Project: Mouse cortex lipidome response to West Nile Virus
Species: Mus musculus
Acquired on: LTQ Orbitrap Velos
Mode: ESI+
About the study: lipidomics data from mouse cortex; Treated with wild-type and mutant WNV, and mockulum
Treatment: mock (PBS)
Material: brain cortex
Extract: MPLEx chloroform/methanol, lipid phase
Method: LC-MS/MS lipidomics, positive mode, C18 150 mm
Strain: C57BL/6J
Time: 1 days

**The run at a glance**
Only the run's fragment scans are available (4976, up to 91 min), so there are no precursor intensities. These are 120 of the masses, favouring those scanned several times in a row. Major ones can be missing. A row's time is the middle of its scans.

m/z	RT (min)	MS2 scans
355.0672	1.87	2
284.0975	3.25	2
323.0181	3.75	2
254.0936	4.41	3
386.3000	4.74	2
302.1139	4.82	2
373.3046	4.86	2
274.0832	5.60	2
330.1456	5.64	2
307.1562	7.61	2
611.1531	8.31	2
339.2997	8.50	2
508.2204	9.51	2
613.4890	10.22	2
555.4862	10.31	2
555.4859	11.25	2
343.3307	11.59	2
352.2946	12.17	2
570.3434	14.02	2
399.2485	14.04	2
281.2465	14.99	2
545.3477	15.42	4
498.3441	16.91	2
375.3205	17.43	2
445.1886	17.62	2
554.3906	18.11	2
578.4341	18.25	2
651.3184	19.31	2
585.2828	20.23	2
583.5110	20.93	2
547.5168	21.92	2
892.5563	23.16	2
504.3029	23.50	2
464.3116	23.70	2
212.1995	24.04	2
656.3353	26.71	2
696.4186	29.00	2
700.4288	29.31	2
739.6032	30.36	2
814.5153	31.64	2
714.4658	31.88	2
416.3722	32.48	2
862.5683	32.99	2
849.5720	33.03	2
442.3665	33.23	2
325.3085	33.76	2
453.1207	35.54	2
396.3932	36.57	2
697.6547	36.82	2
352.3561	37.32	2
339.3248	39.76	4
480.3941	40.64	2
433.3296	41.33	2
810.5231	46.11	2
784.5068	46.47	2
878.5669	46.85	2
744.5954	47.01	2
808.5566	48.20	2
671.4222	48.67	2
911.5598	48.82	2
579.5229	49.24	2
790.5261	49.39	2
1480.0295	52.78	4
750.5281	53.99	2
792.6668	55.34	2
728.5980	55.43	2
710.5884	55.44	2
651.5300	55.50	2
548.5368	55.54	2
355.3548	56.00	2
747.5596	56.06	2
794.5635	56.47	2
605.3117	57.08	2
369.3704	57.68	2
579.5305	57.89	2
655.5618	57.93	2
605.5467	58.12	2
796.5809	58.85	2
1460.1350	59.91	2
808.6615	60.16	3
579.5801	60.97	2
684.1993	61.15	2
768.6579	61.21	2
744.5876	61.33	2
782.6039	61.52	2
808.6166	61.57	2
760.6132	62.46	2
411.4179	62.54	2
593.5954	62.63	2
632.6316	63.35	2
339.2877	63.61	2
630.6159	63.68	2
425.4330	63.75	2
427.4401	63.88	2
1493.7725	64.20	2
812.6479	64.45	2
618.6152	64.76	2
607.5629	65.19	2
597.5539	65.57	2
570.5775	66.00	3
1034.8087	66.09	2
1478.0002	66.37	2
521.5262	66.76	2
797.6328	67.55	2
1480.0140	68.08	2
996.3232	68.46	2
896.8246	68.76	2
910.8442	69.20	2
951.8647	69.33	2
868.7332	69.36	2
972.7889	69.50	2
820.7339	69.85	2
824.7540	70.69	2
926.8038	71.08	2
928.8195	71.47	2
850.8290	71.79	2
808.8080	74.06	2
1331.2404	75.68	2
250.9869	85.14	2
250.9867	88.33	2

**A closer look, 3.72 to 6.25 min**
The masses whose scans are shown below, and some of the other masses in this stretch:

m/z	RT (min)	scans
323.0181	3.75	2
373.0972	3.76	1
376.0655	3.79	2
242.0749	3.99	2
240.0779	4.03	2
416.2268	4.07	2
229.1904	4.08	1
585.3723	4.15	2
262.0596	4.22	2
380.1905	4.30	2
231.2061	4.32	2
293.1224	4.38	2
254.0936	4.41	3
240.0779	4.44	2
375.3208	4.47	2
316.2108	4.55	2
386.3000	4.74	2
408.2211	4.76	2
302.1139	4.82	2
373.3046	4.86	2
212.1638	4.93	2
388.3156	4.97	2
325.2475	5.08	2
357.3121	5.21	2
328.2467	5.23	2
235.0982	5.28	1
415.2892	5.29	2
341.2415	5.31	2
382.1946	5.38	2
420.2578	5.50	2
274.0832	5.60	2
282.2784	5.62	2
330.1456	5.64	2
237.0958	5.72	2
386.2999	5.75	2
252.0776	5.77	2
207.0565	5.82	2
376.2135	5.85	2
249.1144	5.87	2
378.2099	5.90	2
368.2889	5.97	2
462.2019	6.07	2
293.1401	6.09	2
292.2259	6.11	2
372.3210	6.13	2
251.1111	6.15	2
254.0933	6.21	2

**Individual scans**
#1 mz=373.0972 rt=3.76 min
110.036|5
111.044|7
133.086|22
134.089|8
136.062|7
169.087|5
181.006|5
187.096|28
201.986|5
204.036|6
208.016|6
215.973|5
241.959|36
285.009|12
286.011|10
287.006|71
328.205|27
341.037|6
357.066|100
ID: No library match. No formula scored well. By mass alone: 133.086 C6H13O3+, 111.044 C6H7O2+. Possible markers: 133.086 (polyethylene glycol unit).

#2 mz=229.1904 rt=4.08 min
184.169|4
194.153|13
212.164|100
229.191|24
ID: Ion formula C12H25N2O2+; adduct and structure open.
Peaks:
  229.191: C12H25N2O2+ precursor
  212.164: C12H22NO2+ (loss of NH3)
  194.153: C12H20NO+ (loss of H2O + NH3)
  184.169: C11H22NO+ (loss of CH3NO)
Candidates, with the chance of each:
  Dodecanediamide, NC(=O)CCCCCCCCCCC(N)=O as [M+H]+, p=0.44
  2,9-dimethyldecanediamide, CC(CCCCCCC(C)C(N)=O)C(N)=O as [M+H]+, p=0.06
  azacyclotridecane-2,13-dione, O=C1CCCCCCCCCCC(=O)N1 as [M+NH4]+, p=0.04
  not listed, p=0.46

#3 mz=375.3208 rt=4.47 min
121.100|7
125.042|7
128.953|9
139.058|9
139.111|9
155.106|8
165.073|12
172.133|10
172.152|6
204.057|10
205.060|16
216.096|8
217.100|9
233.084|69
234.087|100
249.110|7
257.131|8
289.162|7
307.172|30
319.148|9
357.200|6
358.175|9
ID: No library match. No formula scored well. By mass alone: 121.100 C9H13+.

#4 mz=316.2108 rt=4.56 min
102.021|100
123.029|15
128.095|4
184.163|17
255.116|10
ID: Ion formula C16H30NO5+; adduct and structure open. This scan alone may not settle the call. Some main peaks are unassigned, so the spectrum may be mixed.

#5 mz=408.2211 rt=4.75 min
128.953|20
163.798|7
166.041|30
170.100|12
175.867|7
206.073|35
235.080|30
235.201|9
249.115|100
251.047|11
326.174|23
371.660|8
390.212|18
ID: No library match. Formula candidates: C19H38NO4S2+ 0.16. Precursor loses H2O to 390.212.

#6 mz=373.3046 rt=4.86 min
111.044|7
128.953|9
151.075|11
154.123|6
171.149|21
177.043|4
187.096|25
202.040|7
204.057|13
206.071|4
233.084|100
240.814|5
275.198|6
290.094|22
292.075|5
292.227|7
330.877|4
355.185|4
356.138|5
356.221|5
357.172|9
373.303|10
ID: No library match. No formula scored well. By mass alone: 171.149 C9H19N2O+, 154.123 C9H16NO+, 111.044 C6H7O2+.

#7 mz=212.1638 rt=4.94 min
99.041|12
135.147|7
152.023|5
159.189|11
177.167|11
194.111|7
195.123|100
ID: Best ion formula, uncertain: C12H22NO2+. Some main peaks are unassigned, so the spectrum may be mixed.

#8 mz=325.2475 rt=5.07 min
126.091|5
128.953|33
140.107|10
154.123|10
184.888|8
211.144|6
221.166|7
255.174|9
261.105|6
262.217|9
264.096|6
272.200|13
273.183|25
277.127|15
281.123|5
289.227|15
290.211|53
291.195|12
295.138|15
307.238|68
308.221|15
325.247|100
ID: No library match. No formula scored well. Precursor loses NH3 to 308.221, H2O to 307.238, H2O + NH3 to 290.211, 2 H2O to 289.227. By mass alone: 154.123 C9H16NO+, 140.107 C8H14NO+, 126.091 C7H12NO+.

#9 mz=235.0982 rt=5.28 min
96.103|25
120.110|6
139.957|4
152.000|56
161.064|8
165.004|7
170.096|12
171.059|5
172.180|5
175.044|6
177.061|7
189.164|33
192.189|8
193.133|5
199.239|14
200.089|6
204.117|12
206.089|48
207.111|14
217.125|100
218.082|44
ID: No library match. No formula scored well. By mass alone: 170.096 C12H12N+.

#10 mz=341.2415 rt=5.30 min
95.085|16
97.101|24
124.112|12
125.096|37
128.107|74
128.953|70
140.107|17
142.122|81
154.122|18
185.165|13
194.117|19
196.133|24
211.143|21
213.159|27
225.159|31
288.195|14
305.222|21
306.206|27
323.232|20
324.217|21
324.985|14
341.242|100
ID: Ion formula C18H33N2O4+; adduct and structure open.
Peaks:
  341.242: C18H33N2O4+ precursor
  324.217: C18H30NO4+ (loss of NH3)
  323.232: C18H31N2O3+ (loss of H2O)
  306.206: C18H28NO3+ (loss of H2O + NH3)
  305.222: C18H29N2O2+ (loss of 2 H2O)
  288.195: C18H26NO2+ (loss of 2 H2O + NH3)
  225.159: C12H21N2O2+
  213.159: C11H21N2O2+
  211.143: C11H19N2O2+
  196.133: C11H18NO2+
  194.117: C11H16NO2+
  185.165: C10H21N2O+
  154.122: C9H16NO+
  142.122: C8H16NO+
  140.107: C8H14NO+
  128.107: C7H14NO+
  125.096: C8H13O+
  124.112: C8H14N+
  97.101: C7H13+
  95.085: C7H11+

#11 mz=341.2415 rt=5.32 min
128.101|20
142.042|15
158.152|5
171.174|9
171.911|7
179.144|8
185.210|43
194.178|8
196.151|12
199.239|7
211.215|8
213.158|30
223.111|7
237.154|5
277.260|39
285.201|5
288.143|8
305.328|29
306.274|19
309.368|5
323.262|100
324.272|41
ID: Ion formula C18H33N2O4+; adduct and structure open. This scan alone may not settle the call. Some main peaks are unassigned, so the spectrum may be mixed.

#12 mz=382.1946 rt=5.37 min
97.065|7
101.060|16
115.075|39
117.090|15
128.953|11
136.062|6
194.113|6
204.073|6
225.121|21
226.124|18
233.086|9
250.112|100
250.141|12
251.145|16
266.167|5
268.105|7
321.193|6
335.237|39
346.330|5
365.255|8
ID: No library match. No formula scored well. By mass alone: 101.060 C5H9O2+, 97.065 C6H9O+.

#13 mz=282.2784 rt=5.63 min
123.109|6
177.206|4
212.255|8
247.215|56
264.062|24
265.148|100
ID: Ion formula C18H36NO+; adduct and structure open. This scan alone may not settle the call. Some main peaks are unassigned, so the spectrum may be mixed.

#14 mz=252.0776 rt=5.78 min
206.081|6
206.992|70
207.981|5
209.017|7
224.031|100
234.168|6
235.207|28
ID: Ion formula C13H15ClNO2+; adduct and structure open. This scan alone may not settle the call. Some main peaks are unassigned, so the spectrum may be mixed.

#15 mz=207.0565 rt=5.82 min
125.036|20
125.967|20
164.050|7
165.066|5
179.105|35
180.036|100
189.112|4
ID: Ion formula C12H12ClO+; adduct and structure open. This scan alone may not settle the call. Some main peaks are unassigned, so the spectrum may be mixed.

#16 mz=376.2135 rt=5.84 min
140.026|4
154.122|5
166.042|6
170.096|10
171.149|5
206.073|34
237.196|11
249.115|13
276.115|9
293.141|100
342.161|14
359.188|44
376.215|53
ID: C21H31ClN3O+; most likely C21H30ClN3O as [M+H]+. No structure assigned.
Peaks:
  376.215: C21H31ClN3O+ precursor
  359.188: C21H28ClN2O+ (loss of NH3)
  293.141: C16H22ClN2O+ (loss of C5H9N)
  276.115: C16H19ClNO+
  249.115: C14H18ClN2+
  237.196: C14H25N2O+
  206.073: C12H13ClN+
  171.149: C9H19N2O+
  170.096: C12H12N+
  166.042: C9H9ClN+
  154.122: C9H16NO+
  140.026: C7H7ClN+

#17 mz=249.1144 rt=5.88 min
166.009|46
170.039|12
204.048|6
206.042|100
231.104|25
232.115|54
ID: Ion formula C14H18ClN2+; adduct and structure open. This scan alone may not settle the call. Some main peaks are unassigned, so the spectrum may be mixed.

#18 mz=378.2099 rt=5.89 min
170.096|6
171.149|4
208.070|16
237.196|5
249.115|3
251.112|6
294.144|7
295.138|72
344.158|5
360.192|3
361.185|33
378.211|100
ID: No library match. No formula scored well. Precursor loses NH3 to 361.185. By mass alone: 170.096 C12H12N+.

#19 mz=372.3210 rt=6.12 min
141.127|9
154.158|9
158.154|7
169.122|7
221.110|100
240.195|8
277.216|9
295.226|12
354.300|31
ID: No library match. No formula scored well. By mass alone: 169.122 C10H17O2+, 154.158 C10H20N+, 141.127 C9H17O+.

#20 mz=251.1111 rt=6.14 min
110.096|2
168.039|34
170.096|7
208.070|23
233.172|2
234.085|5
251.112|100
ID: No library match. No formula scored well. Precursor loses NH3 to 234.085.

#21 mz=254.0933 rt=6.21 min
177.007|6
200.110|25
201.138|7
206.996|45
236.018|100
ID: Ion formula C13H17ClNO2+; adduct and structure open. This scan alone may not settle the call. Some main peaks are unassigned, so the spectrum may be mixed.

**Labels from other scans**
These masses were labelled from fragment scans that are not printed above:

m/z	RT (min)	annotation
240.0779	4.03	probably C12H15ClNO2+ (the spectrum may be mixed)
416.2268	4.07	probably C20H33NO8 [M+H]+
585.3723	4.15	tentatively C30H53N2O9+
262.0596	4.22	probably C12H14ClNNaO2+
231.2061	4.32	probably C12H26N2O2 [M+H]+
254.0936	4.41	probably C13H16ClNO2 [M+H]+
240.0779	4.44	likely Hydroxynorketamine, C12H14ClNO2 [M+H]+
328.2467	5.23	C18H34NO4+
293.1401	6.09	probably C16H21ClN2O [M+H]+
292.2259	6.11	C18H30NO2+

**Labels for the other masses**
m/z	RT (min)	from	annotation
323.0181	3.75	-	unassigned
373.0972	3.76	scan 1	unassigned
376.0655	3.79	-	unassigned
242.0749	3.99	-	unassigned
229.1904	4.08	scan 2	C12H25N2O2+
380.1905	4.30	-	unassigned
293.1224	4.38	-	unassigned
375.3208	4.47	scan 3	unassigned
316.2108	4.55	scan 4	probably C16H30NO5+ (the spectrum may be mixed)
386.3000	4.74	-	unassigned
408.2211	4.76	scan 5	unassigned
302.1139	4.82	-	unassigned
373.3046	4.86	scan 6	unassigned
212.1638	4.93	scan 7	tentatively C12H22NO2+ (the spectrum may be mixed)
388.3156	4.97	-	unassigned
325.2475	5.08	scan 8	unassigned
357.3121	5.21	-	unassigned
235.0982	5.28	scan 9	unassigned
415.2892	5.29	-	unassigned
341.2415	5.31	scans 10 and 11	C18H33N2O4+
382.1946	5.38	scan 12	unassigned
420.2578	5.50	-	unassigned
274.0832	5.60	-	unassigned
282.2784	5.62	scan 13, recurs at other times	probably C18H36NO+ (the spectrum may be mixed) (perhaps background, or a peak's tail)
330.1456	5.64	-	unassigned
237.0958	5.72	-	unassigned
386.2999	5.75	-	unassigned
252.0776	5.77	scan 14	probably C13H15ClNO2+ (the spectrum may be mixed)
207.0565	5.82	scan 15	probably C12H12ClO+ (the spectrum may be mixed)
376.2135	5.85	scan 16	probably C21H30ClN3O [M+H]+
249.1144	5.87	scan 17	probably C14H18ClN2+ (the spectrum may be mixed)
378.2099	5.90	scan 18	unassigned
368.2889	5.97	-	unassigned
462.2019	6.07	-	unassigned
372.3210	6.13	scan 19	unassigned
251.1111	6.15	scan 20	unassigned
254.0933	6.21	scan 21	probably C13H17ClNO2+ (the spectrum may be mixed)